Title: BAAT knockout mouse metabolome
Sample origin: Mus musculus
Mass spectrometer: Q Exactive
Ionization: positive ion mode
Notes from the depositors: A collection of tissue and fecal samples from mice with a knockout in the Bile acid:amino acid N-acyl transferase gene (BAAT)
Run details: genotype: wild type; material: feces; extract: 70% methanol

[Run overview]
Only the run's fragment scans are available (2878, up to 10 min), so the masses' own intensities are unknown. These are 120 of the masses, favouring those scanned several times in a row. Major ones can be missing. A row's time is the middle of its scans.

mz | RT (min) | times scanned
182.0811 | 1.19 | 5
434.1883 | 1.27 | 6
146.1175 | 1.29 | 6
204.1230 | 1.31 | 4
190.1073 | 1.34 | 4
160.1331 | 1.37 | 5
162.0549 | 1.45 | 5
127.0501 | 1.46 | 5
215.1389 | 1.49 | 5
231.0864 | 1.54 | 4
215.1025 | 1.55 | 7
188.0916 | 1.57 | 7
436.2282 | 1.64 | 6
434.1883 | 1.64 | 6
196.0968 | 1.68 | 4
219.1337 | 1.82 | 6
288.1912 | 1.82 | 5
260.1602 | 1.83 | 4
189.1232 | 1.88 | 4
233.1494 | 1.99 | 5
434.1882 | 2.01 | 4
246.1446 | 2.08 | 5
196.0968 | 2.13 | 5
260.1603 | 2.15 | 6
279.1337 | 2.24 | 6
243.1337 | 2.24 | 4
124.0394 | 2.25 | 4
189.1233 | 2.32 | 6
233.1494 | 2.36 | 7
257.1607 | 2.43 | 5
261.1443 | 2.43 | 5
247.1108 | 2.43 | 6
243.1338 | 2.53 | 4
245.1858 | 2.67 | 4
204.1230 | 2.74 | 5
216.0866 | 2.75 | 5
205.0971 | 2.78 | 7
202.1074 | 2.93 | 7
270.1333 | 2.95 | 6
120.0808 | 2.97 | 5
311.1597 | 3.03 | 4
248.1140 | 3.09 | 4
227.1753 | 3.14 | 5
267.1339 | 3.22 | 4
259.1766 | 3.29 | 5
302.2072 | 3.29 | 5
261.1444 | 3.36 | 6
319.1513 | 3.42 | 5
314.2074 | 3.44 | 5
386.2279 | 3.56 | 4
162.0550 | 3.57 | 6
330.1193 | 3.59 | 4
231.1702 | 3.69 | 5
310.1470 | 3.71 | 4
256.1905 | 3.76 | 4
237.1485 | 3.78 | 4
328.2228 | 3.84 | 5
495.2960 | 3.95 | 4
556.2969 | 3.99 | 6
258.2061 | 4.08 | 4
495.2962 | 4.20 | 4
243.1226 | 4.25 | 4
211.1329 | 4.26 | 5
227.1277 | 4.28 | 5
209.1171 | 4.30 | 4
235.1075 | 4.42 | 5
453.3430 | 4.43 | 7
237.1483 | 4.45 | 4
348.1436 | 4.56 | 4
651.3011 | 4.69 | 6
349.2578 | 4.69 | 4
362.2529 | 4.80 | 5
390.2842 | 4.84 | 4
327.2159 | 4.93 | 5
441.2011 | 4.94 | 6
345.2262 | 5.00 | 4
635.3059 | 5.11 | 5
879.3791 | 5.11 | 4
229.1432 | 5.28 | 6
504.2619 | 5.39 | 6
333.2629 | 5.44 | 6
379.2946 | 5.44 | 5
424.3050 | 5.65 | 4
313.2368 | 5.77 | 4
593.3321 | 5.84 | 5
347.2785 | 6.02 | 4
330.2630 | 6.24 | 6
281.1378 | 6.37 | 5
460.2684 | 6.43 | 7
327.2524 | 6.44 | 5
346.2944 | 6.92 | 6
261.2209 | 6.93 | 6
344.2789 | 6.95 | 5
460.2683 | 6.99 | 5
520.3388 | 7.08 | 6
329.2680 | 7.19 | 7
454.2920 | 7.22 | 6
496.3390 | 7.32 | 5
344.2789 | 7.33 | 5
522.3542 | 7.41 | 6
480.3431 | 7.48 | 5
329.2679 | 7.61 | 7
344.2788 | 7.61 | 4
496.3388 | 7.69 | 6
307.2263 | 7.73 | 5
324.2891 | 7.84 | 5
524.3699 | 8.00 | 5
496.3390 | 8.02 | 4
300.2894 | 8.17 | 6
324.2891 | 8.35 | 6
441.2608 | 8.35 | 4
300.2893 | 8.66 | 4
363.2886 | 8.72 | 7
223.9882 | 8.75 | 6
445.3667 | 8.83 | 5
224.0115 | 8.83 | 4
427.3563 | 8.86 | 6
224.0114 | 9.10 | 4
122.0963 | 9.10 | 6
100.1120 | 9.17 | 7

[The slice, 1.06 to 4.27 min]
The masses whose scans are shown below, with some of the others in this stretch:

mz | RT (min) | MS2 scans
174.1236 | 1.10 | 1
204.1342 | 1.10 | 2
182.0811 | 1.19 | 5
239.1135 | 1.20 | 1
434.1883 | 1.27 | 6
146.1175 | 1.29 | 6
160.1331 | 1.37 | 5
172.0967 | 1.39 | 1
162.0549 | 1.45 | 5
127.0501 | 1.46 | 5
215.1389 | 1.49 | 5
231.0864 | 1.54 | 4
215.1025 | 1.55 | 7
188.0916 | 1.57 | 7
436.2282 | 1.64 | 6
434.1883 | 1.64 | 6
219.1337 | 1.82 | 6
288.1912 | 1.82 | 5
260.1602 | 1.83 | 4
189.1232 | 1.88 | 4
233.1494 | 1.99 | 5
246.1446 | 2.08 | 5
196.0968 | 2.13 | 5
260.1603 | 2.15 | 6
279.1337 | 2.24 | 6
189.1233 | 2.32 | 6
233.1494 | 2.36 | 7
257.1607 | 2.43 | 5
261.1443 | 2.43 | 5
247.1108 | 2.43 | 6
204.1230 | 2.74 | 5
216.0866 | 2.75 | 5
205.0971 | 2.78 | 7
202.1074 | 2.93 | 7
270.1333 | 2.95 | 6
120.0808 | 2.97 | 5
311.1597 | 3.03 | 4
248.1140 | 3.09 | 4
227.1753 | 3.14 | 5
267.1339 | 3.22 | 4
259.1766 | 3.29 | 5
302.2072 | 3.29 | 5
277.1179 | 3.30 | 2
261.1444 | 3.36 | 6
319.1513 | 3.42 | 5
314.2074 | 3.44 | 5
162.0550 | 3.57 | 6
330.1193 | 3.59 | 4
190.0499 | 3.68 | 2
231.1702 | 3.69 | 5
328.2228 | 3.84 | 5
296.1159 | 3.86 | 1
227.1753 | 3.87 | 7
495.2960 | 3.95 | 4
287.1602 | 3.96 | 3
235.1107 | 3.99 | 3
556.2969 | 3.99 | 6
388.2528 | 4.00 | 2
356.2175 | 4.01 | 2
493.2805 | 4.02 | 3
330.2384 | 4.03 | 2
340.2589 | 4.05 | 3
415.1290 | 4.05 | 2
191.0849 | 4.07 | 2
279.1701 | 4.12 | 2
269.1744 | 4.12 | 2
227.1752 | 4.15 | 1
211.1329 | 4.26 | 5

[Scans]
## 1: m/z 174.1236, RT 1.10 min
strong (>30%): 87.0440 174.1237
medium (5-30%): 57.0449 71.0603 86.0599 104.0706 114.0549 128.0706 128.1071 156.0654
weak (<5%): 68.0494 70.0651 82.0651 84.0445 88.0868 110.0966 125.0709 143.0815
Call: Ion C7H16N3O2+, likely [M+H]+ of C7H15N3O2; structure open. Confidence 0.95. Class: Carboxylic acids and derivatives.
Peak assignments: m/z 57.0449 C2H5N2+; m/z 70.0651 C4H8N+; m/z 71.0603 C3H7N2+; m/z 82.0651 C5H8N+ loss of C2H8N2O2; m/z 84.0445 C4H6NO+ loss of C3H10N2O; m/z 86.0599 C4H8NO+ loss of C3H8N2O; m/z 87.0440 C4H7O2+ loss of C3H9N3; m/z 88.0868 C3H10N3+ loss of C4H6O2; m/z 104.0706 C4H10NO2+ loss of C3H6N2; m/z 114.0549 C5H8NO2+ loss of C2H8N2; m/z 125.0709 C6H9N2O+; m/z 128.0706 C6H10NO2+ loss of CH6N2; m/z 143.0815 C6H11N2O2+ loss of CH5N; m/z 174.1237 C7H16N3O2+ precursor
Ranked candidates for C7H15N3O2 [M+H]+: CN=C(NC)NCCCC(=O)O (in silico) (0.22); not listed (0.78)

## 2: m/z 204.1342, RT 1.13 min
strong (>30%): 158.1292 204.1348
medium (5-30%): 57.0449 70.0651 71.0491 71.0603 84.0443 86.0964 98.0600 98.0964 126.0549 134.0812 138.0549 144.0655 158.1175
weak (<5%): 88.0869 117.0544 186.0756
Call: Ion C8H18N3O3+, likely [M+H]+ of C8H17N3O3; structure open. Confidence 0.92.
Peak assignments: m/z 57.0449 C2H5N2+; m/z 70.0651 C4H8N+; m/z 71.0491 C4H7O+; m/z 71.0603 C3H7N2+; m/z 84.0443 C4H6NO+; m/z 86.0964 C5H12N+; m/z 88.0869 C3H10N3+; m/z 98.0600 C5H8NO+; m/z 98.0964 C6H12N+; m/z 117.0544 C5H9O3+ loss of C3H9N3; m/z 126.0549 C6H8NO2+; m/z 134.0812 C5H12NO3+ loss of C3H6N2; m/z 144.0655 C6H10NO3+ loss of C2H8N2; m/z 158.1292 C7H16N3O+ loss of CH2O2; m/z 204.1348 C8H18N3O3+ precursor

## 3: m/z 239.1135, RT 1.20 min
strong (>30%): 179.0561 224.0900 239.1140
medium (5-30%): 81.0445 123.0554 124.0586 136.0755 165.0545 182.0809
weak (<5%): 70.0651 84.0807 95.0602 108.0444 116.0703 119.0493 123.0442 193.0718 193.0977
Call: Ion C10H15N4O3+, likely [M+H]+ of C10H14N4O3; structure open. Confidence 0.78.
Peak assignments: m/z 70.0651 C4H8N+; m/z 81.0445 C4H5N2+; m/z 84.0807 C5H10N+; m/z 95.0602 C5H7N2+; m/z 116.0703 C5H10NO2+; m/z 123.0442 C7H7O2+; m/z 123.0554 C6H7N2O+; m/z 136.0755 C8H10NO+; m/z 179.0561 C7H7N4O2+ loss of C3H8O; m/z 182.0809 C9H12NO3+ loss of CH3N3; m/z 193.0718 C8H9N4O2+ loss of C2H6O; m/z 224.0900 C9H12N4O3+•; m/z 239.1140 C10H15N4O3+ precursor
Ranked candidates for C10H14N4O3 [M+H]+: CC1=Nc2c([nH]c(=O)[nH]c2=O)N(CCO)C1C (0.10); not listed (0.90)

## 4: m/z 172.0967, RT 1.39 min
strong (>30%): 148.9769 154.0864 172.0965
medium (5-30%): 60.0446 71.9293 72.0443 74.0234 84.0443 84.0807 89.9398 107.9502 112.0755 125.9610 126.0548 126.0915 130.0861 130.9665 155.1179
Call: The ion is C8H14NO3+.

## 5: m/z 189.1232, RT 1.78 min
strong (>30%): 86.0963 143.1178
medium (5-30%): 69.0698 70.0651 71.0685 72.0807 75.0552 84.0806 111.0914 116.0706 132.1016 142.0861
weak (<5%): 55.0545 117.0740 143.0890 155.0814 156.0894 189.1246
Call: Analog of Gly-Val (CC(C)C(NC(=O)CN)C(=O)O); mass difference +14.0157, +CH2. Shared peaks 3, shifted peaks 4. Ion C8H17N2O3+, neutral C8H16N2O3. The link is tentative.
Peak assignments: m/z 55.0545 C4H7+; m/z 69.0698 C5H9+; m/z 70.0651 C4H8N+; m/z 72.0807 C4H10N+; m/z 84.0806 C5H10N+; m/z 86.0963 C5H12N+; m/z 116.0706 C5H10NO2+ loss of C3H7NO; m/z 132.1016 C6H14NO2+ loss of C2H3NO; m/z 142.0861 C7H12NO2+ loss of CH5NO; m/z 143.1178 C7H15N2O+ loss of CH2O2; m/z 189.1246 C8H17N2O3+ precursor

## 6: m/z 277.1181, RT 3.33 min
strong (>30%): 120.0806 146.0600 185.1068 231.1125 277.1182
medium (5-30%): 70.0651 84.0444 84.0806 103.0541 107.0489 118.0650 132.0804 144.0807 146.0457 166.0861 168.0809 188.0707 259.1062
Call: The ion is C14H17N2O4+. Confidence 0.99.
Peak assignments: m/z 70.0651 C4H8N+; m/z 84.0444 C4H6NO+; m/z 84.0806 C5H10N+; m/z 103.0541 C8H7+; m/z 107.0489 C7H7O+; m/z 118.0650 C8H8N+; m/z 120.0806 C8H10N+; m/z 132.0804 C9H10N+; m/z 144.0807 C10H10N+; m/z 146.0600 C9H8NO+; m/z 166.0861 C9H12NO2+; m/z 168.0809 C12H10N+; m/z 185.1068 C12H13N2+ loss of C2H4O4; m/z 188.0707 C11H10NO2+ loss of C3H7NO2; m/z 231.1125 C13H15N2O2+ loss of CH2O2; m/z 277.1182 C14H17N2O4+ precursor

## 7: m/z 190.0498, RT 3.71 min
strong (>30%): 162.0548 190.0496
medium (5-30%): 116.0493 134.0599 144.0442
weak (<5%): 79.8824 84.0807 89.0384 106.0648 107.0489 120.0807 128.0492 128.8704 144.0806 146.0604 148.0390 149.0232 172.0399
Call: Neutral formula C10H7NO3 ([M+H]+); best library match Kynurenic acid, SMILES c1ccc2c(=O)cc(C(=O)O)[nH]c2c1. The isomer 1-oxo-1,2-dihydroisoquinoline-3-carboxylic acid (O=C(O)c1cc2ccccc2c(=O)[nH]1) fits about as well. Compound class: Organoheterocyclic compounds > Quinolines and derivatives.
Peak assignments: m/z 89.0384 C7H5+; m/z 116.0493 C8H6N+ loss of C2H2O3; m/z 134.0599 C8H8NO+ loss of C2O2; m/z 144.0442 C9H6NO+ loss of CH2O2; m/z 162.0548 C9H8NO2+ loss of CO; m/z 190.0496 C10H8NO3+ precursor

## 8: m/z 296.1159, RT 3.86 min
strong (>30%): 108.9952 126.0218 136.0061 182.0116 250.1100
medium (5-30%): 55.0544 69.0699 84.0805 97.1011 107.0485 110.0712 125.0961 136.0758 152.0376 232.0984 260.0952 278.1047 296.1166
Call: The ion is C11H22NO6S+. Confidence 0.97.
Peak assignments: m/z 55.0544 C4H7+; m/z 69.0699 C5H9+; m/z 84.0805 C5H10N+; m/z 97.1011 C7H13+; m/z 107.0485 C7H7O+; m/z 108.9952 C2H5O3S+; m/z 125.0961 C8H13O+; m/z 126.0218 C2H8NO3S+; m/z 136.0061 C3H6NO3S+; m/z 136.0758 C8H10NO+; m/z 152.0376 C4H10NO3S+; m/z 182.0116 C4H8NO5S+; m/z 250.1100 C10H20NO4S+ loss of CH2O2; m/z 260.0952 C11H18NO4S+ loss of 2 H2O; m/z 278.1047 C11H20NO5S+ loss of H2O; m/z 296.1166 C11H22NO6S+ precursor
Ranked candidates for C11H21NO6S [M+H]+: CCCCCC(=O)CC(NCCS(=O)(=O)O)C(=O)O (in silico) (0.13); not listed (0.87)

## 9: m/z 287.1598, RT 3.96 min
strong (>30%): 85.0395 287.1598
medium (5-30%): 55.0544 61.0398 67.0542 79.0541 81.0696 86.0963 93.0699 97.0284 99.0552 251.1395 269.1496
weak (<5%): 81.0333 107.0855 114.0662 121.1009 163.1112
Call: Tentative composition C13H23N2O5+. Confidence 0.72.
Peak assignments: m/z 55.0544 C4H7+; m/z 67.0542 C5H7+; m/z 79.0541 C6H7+; m/z 81.0333 C5H5O+; m/z 81.0696 C6H9+; m/z 85.0395 C3H5N2O+; m/z 86.0963 C5H12N+; m/z 93.0699 C7H9+; m/z 97.0284 C5H5O2+; m/z 99.0552 C4H7N2O+; m/z 107.0855 C8H11+; m/z 121.1009 C9H13+; m/z 163.1112 C11H15O+; m/z 251.1395 C13H19N2O3+ loss of 2 H2O; m/z 269.1496 C13H21N2O4+ loss of H2O; m/z 287.1598 C13H23N2O5+ precursor

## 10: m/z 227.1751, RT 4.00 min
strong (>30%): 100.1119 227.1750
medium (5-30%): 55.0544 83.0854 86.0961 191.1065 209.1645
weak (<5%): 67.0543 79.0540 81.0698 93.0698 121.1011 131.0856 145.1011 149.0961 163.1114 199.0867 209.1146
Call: Tentative composition C12H23N2O2+. Confidence 0.86.
Peak assignments: m/z 55.0544 C4H7+; m/z 83.0854 C6H11+; m/z 86.0961 C5H12N+; m/z 93.0698 C7H9+; m/z 100.1119 C6H14N+; m/z 209.1645 C12H21N2O+ loss of H2O; m/z 227.1750 C12H23N2O2+ precursor

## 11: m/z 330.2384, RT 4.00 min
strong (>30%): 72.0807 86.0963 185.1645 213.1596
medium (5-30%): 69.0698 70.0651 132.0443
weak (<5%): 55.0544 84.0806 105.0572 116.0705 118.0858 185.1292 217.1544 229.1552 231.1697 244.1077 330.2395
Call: [M+H]+ of C16H31N3O4; a weak lead is Val-Val-Ile, CCC(C)C(NC(=O)C(NC(=O)C(N)C(C)C)C(C)C)C(=O)O or something close to it. Confidence 0.52.
Peak assignments: m/z 55.0544 C4H7+; m/z 69.0698 C5H9+; m/z 70.0651 C4H8N+; m/z 72.0807 C4H10N+; m/z 86.0963 C5H12N+; m/z 132.0443 C8H6NO+; m/z 185.1645 C10H21N2O+; m/z 213.1596 C11H21N2O2+; m/z 217.1544 C10H21N2O3+; m/z 231.1697 C11H23N2O3+ loss of C5H9NO; m/z 330.2395 C16H32N3O4+ precursor
Ranked candidates for C16H31N3O4 [M+H]+: Val-Val-Ile, CCC(C)C(NC(=O)C(NC(=O)C(N)C(C)C)C(C)C)C(=O)O (0.21); Val-Ile-Val, CCC(C)C(NC(=O)C(N)C(C)C)C(=O)NC(C(=O)O)C(C)C (0.13); not listed (0.66)

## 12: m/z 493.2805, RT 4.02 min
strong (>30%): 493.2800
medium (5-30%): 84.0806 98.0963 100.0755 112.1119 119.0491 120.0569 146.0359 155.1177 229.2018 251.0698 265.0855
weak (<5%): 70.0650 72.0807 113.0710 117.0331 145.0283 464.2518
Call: Ion C28H37N4O4+, likely [M+H]+ of C28H36N4O4; structure open. Confidence 0.77.
Peak assignments: m/z 70.0650 C4H8N+; m/z 72.0807 C4H10N+; m/z 84.0806 C5H10N+; m/z 98.0963 C6H12N+; m/z 100.0755 C5H10NO+; m/z 112.1119 C7H14N+; m/z 113.0710 C5H9N2O+; m/z 117.0331 C8H5O+; m/z 119.0491 C8H7O+; m/z 120.0569 C8H8O+•; m/z 145.0283 C9H5O2+; m/z 146.0359 C9H6O2+•; m/z 155.1177 C8H15N2O+; m/z 229.2018 C11H25N4O+; m/z 251.0698 C16H11O3+; m/z 265.0855 C17H13O3+; m/z 493.2800 C28H37N4O4+ precursor
Ranked candidates for C28H36N4O4 [M+H]+: O=C1C2c3cc(ccc3OC2c2ccc(O)cc2)C2CC(O)=NCCCN1CCCCNCCCN2 (0.24); O=C1CC2NCCCNCCCCN(CCCN1)C(=O)C=Cc1ccc(O)c(c1)Oc1ccc2cc1 (0.20); O=C1CC2NCCCNCCCCN(CCCN1)C(=O)C1c3c(cccc32)OC1c1ccc(O)cc1 (0.06); O=C1CC2NCCCCNCCCN(CCCN1)C(=O)C1c3cc2ccc3OC1c1ccc(O)cc1 (0.03); not listed (0.47)

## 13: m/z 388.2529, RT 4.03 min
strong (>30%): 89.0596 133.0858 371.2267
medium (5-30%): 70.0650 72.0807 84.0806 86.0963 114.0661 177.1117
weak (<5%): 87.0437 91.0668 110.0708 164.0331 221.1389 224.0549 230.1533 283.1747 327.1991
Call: Likely Octaethylene glycol, OCCOCCOCCOCCOCCOCCOCCOCCO (C16H34O9, [M+NH4]+). Confidence 0.89. Class: Organooxygen compounds.
Peak assignments: m/z 89.0596 C4H9O2+; m/z 133.0858 C6H13O3+; m/z 177.1117 C8H17O4+; m/z 283.1747 C12H27O7+; m/z 371.2267 C16H35O9+ loss of NH3
Ranked candidates for C16H34O9 [M+NH4]+: Octaethylene glycol, OCCOCCOCCOCCOCCOCCOCCOCCO (0.89); not listed (0.11)

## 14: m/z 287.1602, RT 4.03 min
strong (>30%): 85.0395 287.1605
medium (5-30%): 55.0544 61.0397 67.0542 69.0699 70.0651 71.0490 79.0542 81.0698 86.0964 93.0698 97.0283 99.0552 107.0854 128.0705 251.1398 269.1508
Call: Tentative composition C13H23N2O5+. Confidence 0.72.
Peak assignments: m/z 55.0544 C4H7+; m/z 67.0542 C5H7+; m/z 69.0699 C5H9+; m/z 70.0651 C4H8N+; m/z 71.0490 C4H7O+; m/z 79.0542 C6H7+; m/z 81.0698 C6H9+; m/z 85.0395 C3H5N2O+; m/z 86.0964 C5H12N+; m/z 93.0698 C7H9+; m/z 97.0283 C5H5O2+; m/z 99.0552 C4H7N2O+; m/z 107.0854 C8H11+; m/z 128.0705 C6H10NO2+; m/z 287.1605 C13H23N2O5+ precursor

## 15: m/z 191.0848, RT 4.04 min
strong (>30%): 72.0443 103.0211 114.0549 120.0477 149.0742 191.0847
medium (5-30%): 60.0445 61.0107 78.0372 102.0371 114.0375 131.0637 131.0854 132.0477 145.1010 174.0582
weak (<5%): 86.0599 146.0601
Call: Ion C7H15N2O2S+, likely [M+H]+ of C7H14N2O2S; structure open. Confidence 0.89. Class: Carboxylic acids and derivatives.
Peak assignments: m/z 60.0445 C2H6NO+; m/z 61.0107 C2H5S+; m/z 72.0443 C3H6NO+; m/z 78.0372 C2H8NS+; m/z 86.0599 C4H8NO+; m/z 102.0371 C4H8NS+ loss of C3H7NO2; m/z 103.0211 C4H7OS+ loss of C3H8N2O; m/z 114.0375 C5H8NS+ loss of C2H7NO2; m/z 114.0549 C5H8NO2+ loss of C2H7NS; m/z 120.0477 C4H10NOS+ loss of C3H5NO; m/z 131.0637 C5H11N2S+ loss of C2H4O2; m/z 132.0477 C5H10NOS+ loss of C2H5NO; m/z 149.0742 C5H13N2OS+ loss of C2H2O; m/z 174.0582 C7H12NO2S+ loss of NH3; m/z 191.0847 C7H15N2O2S+ precursor
Ranked candidates for C7H14N2O2S [M+H]+: S-[2-(3-aminopropanoylamino)ethyl] ethanethioate, CC(=O)SCCNC(=O)CCN (0.38); CC(=O)NCCC(=O)SCCN (in silico) (0.04); not listed (0.58)

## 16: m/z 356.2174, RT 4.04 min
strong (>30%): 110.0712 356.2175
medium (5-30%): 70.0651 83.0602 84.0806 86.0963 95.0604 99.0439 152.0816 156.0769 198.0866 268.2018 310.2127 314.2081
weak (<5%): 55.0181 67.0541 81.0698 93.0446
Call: Likely N(alpha)-acetyl-N(tele)-(1,4-dihydroxynonan-3-yl)-histidine, CCCCCC(O)C(CCO)n1cnc(CC(NC(C)=O)C(=O)O)c1 (C17H29N3O5, [M+H]+). Confidence 0.77. Class: Carboxylic acids and derivatives.
Peak assignments: m/z 67.0541 C5H7+; m/z 70.0651 C4H8N+; m/z 81.0698 C6H9+; m/z 83.0602 C4H7N2+; m/z 84.0806 C5H10N+; m/z 86.0963 C5H12N+; m/z 93.0446 C5H5N2+; m/z 95.0604 C5H7N2+; m/z 99.0439 C5H7O2+; m/z 110.0712 C5H8N3+ histidine immonium; m/z 152.0816 C7H10N3O+; m/z 156.0769 C6H10N3O2+; m/z 198.0866 C8H12N3O3+; m/z 268.2018 C14H26N3O2+ loss of C3H4O3; m/z 310.2127 C16H28N3O3+ loss of CH2O2; m/z 356.2175 C17H30N3O5+ precursor
Ranked candidates for C17H29N3O5 [M+H]+: N(alpha)-acetyl-N(tele)-(1,4-dihydroxynonan-3-yl)-histidine, CCCCCC(O)C(CCO)n1cnc(CC(NC(C)=O)C(=O)O)c1 (0.77); not listed (0.23)

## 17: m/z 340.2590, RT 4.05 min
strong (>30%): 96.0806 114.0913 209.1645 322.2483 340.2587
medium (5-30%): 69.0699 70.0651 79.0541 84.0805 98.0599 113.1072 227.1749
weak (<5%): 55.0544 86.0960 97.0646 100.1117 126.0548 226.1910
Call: Likely O=C1CCCCCNC(=O)CCCCCNC(=O)CCCCCN1 (C18H33N3O3, [M+H]+). Confidence 0.74. Class: Lactams.
Peak assignments: m/z 55.0544 C4H7+; m/z 69.0699 C5H9+; m/z 70.0651 C4H8N+; m/z 79.0541 C6H7+; m/z 84.0805 C5H10N+; m/z 86.0960 C5H12N+; m/z 96.0806 C6H10N+; m/z 98.0599 C5H8NO+; m/z 100.1117 C6H14N+; m/z 113.1072 C6H13N2+; m/z 114.0913 C6H12NO+; m/z 126.0548 C6H8NO2+; m/z 209.1645 C12H21N2O+; m/z 226.1910 C12H24N3O+; m/z 227.1749 C12H23N2O2+; m/z 322.2483 C18H32N3O2+ loss of H2O; m/z 340.2587 C18H34N3O3+ precursor
Ranked candidates for C18H33N3O3 [M+H]+: O=C1CCCCCNC(=O)CCCCCNC(=O)CCCCCN1 (0.74); not listed (0.26)

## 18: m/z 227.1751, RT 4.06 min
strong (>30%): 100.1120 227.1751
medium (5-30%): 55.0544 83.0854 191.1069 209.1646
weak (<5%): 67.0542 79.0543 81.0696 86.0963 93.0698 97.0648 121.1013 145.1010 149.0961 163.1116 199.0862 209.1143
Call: Tentative composition C12H23N2O2+. Confidence 0.86.
Peak assignments: m/z 55.0544 C4H7+; m/z 67.0542 C5H7+; m/z 83.0854 C6H11+; m/z 100.1120 C6H14N+; m/z 209.1646 C12H21N2O+ loss of H2O; m/z 227.1751 C12H23N2O2+ precursor

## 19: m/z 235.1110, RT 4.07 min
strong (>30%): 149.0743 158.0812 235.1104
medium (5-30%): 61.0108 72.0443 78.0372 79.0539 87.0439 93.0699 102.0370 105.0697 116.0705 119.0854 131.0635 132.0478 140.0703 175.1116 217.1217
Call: Ion C9H19N2O3S+, likely [M+H]+ of C9H18N2O3S; structure open. Confidence 0.87.
Peak assignments: m/z 61.0108 C2H5S+; m/z 72.0443 C3H6NO+; m/z 78.0372 C2H8NS+; m/z 79.0539 C6H7+; m/z 87.0439 C4H7O2+; m/z 93.0699 C7H9+; m/z 102.0370 C4H8NS+; m/z 105.0697 C8H9+; m/z 116.0705 C5H10NO2+; m/z 119.0854 C9H11+; m/z 131.0635 C5H11N2S+; m/z 132.0478 C5H10NOS+; m/z 140.0703 C7H10NO2+; m/z 149.0743 C5H13N2OS+ loss of C4H6O2; m/z 158.0812 C7H12NO3+ loss of C2H7NS; m/z 235.1104 C9H19N2O3S+ precursor
Ranked candidates for C9H18N2O3S [M+H]+: CC(O)CC(=O)NCCC(=O)NCCS (in silico) (0.13); not listed (0.87)

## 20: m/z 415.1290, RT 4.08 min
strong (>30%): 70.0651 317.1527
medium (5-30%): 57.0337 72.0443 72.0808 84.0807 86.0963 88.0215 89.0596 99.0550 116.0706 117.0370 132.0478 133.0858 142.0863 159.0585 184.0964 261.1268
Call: Likely CCC(=O)SCCNC(=O)CCNC(=O)C(O)C(C)(C)COP(=O)(O)O (C14H27N2O8PS, [M+H]+). Confidence 0.76. Class: Carboxylic acids and derivatives.
Peak assignments: m/z 57.0337 C3H5O+; m/z 70.0651 C4H8N+; m/z 72.0443 C3H6NO+; m/z 72.0808 C4H10N+; m/z 84.0807 C5H10N+; m/z 86.0963 C5H12N+; m/z 88.0215 C3H6NS+; m/z 89.0596 C4H9O2+; m/z 99.0550 C4H7N2O+; m/z 116.0706 C5H10NO2+; m/z 117.0370 C5H9OS+; m/z 132.0478 C5H10NOS+; m/z 133.0858 C6H13O3+; m/z 142.0863 C7H12NO2+; m/z 159.0585 C6H11N2OS+; m/z 184.0964 C9H14NO3+; m/z 261.1268 C11H21N2O3S+; m/z 317.1527 C14H25N2O4S+ loss of H3PO4
Ranked candidates for C14H27N2O8PS [M+H]+: CCC(=O)SCCNC(=O)CCNC(=O)C(O)C(C)(C)COP(=O)(O)O (0.76); not listed (0.24)

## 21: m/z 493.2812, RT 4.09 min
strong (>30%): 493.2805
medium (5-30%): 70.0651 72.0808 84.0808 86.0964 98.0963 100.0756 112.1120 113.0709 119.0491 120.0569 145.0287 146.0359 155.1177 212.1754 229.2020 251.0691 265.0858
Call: Ion C28H37N4O4+, likely [M+H]+ of C28H36N4O4; structure open. Confidence 0.76.
Peak assignments: m/z 70.0651 C4H8N+; m/z 72.0808 C4H10N+; m/z 84.0808 C5H10N+; m/z 86.0964 C5H12N+; m/z 98.0963 C6H12N+; m/z 100.0756 C5H10NO+; m/z 112.1120 C7H14N+; m/z 113.0709 C5H9N2O+; m/z 119.0491 C8H7O+; m/z 120.0569 C8H8O+•; m/z 145.0287 C9H5O2+; m/z 146.0359 C9H6O2+•; m/z 155.1177 C8H15N2O+; m/z 212.1754 C11H22N3O+; m/z 229.2020 C11H25N4O+; m/z 251.0691 C16H11O3+; m/z 265.0858 C17H13O3+; m/z 493.2805 C28H37N4O4+ precursor
Ranked candidates for C28H36N4O4 [M+H]+: O=C1C2c3cc(ccc3OC2c2ccc(O)cc2)C2CC(O)=NCCCN1CCCCNCCCN2 (0.24); O=C1CC2NCCCNCCCCN(CCCN1)C(=O)C=Cc1ccc(O)c(c1)Oc1ccc2cc1 (0.20); O=C1CC2NCCCNCCCCN(CCCN1)C(=O)C1c3c(cccc32)OC1c1ccc(O)cc1 (0.06); O=C1CC2NCCCCNCCCN(CCCN1)C(=O)C1c3cc2ccc3OC1c1ccc(O)cc1 (0.03); not listed (0.47)

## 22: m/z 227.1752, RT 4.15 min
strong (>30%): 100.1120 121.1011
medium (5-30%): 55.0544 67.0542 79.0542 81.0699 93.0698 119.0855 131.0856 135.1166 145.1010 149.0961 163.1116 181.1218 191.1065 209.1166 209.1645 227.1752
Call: Tentative composition C12H23N2O2+. This scan alone may not settle the call. Confidence 0.84.
Peak assignments: m/z 55.0544 C4H7+; m/z 67.0542 C5H7+; m/z 79.0542 C6H7+; m/z 81.0699 C6H9+; m/z 93.0698 C7H9+; m/z 100.1120 C6H14N+; m/z 119.0855 C9H11+; m/z 121.1011 C9H13+; m/z 131.0856 C10H11+; m/z 135.1166 C10H15+ loss of C2H8N2O2; m/z 145.1010 C11H13+; m/z 149.0961 C10H13O+; m/z 163.1116 C11H15O+; m/z 181.1218 C11H17O2+ loss of CH6N2; m/z 209.1645 C12H21N2O+ loss of H2O; m/z 227.1752 C12H23N2O2+ precursor

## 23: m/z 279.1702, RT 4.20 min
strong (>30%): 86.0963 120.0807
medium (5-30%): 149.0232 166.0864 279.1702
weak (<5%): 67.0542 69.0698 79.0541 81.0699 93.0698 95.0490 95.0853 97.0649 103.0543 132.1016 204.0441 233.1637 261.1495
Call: Ion C15H23N2O3+, likely [M+H]+ of C15H22N2O3; structure open. Confidence 0.94. Class: Carboxylic acids and derivatives.
Peak assignments: m/z 86.0963 C5H12N+; m/z 103.0543 C8H7+; m/z 120.0807 C8H10N+; m/z 149.0232 C8H5O3+; m/z 166.0864 C9H12NO2+; m/z 279.1702 C15H23N2O3+ precursor
Ranked candidates for C15H22N2O3 [M+H]+: H-Leu-Phe-OH, CC(C)CC(N)C(=O)NC(Cc1ccccc1)C(=O)O (0.12); H-Phe-Leu-OH, CC(C)CC(NC(=O)C(N)Cc1ccccc1)C(=O)O (0.06); H-Ile-Phe, CCC(C)C(N)C(=O)NC(Cc1ccccc1)C(=O)O (0.05); Phenylalanylisoleucine, CCC(C)C(NC(=O)C(N)Cc1ccccc1)C(=O)O (0.03); not listed (0.74)

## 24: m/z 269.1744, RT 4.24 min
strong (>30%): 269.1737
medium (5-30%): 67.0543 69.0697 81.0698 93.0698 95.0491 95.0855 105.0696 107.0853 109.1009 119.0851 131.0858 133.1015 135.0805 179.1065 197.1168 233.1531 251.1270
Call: Neutral losses: 2 H2O to 233.1531. Low-mass fragments fit 135.0805 C9H11O+, 133.1015 C10H13+, 119.0851 C9H11+, 109.1009 C8H13+, 107.0853 C8H11+, 105.0696 C8H9+, 95.0855 C7H11+, 95.0491 C6H7O+, 93.0698 C7H9+, 81.0698 C6H9+, 69.0697 C5H9+, 67.0543 C5H7+.

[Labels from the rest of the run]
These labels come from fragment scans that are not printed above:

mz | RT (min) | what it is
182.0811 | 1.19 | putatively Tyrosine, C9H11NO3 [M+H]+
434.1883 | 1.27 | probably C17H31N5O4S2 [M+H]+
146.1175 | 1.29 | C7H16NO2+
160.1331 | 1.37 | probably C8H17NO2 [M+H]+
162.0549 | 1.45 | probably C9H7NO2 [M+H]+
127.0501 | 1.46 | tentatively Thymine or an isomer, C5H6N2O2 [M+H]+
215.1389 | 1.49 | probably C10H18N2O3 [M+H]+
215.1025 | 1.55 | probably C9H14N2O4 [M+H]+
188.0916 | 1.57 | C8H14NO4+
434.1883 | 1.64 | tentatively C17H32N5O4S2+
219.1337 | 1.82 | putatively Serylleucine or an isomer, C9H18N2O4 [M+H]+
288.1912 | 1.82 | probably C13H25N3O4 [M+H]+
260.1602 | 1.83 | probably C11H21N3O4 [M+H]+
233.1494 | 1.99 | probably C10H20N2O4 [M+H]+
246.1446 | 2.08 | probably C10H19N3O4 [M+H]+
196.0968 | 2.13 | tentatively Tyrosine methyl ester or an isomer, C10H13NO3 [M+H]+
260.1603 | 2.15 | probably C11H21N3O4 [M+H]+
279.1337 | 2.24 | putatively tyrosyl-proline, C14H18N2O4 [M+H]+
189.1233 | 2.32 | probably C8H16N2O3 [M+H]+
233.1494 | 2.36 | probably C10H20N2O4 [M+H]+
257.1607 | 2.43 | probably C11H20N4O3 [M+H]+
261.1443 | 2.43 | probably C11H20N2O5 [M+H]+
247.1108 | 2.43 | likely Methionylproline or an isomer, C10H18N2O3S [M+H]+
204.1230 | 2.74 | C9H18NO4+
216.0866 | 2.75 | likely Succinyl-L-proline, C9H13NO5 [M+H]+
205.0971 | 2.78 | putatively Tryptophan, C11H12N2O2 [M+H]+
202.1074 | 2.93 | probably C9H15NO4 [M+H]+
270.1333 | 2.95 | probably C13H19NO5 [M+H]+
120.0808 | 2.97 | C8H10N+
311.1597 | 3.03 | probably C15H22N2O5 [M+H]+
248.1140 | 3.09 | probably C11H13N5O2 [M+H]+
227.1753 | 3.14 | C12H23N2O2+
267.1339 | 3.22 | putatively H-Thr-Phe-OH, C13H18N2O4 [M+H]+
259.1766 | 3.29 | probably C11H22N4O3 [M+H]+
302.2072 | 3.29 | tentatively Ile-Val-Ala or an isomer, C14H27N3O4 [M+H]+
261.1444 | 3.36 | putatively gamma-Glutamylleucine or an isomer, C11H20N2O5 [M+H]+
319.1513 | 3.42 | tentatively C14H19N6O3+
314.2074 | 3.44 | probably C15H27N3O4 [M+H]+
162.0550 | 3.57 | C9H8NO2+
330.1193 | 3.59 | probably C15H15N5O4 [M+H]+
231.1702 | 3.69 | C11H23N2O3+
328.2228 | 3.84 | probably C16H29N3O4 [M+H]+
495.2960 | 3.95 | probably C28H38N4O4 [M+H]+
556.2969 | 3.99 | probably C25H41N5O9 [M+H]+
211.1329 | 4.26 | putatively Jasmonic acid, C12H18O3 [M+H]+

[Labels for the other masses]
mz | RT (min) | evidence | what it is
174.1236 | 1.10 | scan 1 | probably C7H15N3O2 [M+H]+
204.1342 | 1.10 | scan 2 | probably C8H17N3O3 [M+H]+
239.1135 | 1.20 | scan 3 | probably C10H14N4O3 [M+H]+
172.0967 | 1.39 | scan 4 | probably C8H14NO3+
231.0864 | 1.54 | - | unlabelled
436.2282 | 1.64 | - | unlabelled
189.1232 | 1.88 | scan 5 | C8H17N2O3+
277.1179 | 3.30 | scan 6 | C14H17N2O4+
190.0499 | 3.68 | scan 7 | putatively Kynurenic acid or an isomer, C10H7NO3 [M+H]+
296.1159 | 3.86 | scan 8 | C11H22NO6S+
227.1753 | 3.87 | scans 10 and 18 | tentatively C12H23N2O2+
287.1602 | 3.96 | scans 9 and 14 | tentatively C13H23N2O5+
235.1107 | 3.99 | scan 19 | probably C9H18N2O3S [M+H]+
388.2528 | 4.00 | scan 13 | likely Octaethylene glycol, C16H34O9 [M+NH4]+, usually a lab contaminant
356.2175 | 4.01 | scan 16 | likely N(alpha)-acetyl-N(tele)-(1,4-dihydroxynonan-3-yl)-histidine, C17H29N3O5 [M+H]+
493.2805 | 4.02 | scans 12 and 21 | probably C28H36N4O4 [M+H]+
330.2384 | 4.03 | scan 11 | tentatively Val-Val-Ile or an isomer, C16H31N3O4 [M+H]+
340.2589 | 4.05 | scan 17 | likely O=C1CCCCCNC(=O)CCCCCNC(=O)CCCCCN1, C18H33N3O3 [M+H]+, usually a lab contaminant
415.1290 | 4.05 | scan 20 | likely CCC(=O)SCCNC(=O)CCNC(=O)C(O)C(C)(C)COP(=O)(O)O, C14H27N2O8PS [M+H]+
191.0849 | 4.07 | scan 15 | probably C7H14N2O2S [M+H]+
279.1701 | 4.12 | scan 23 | probably C15H22N2O3 [M+H]+
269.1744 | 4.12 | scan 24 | unlabelled
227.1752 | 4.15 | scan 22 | tentatively C12H23N2O2+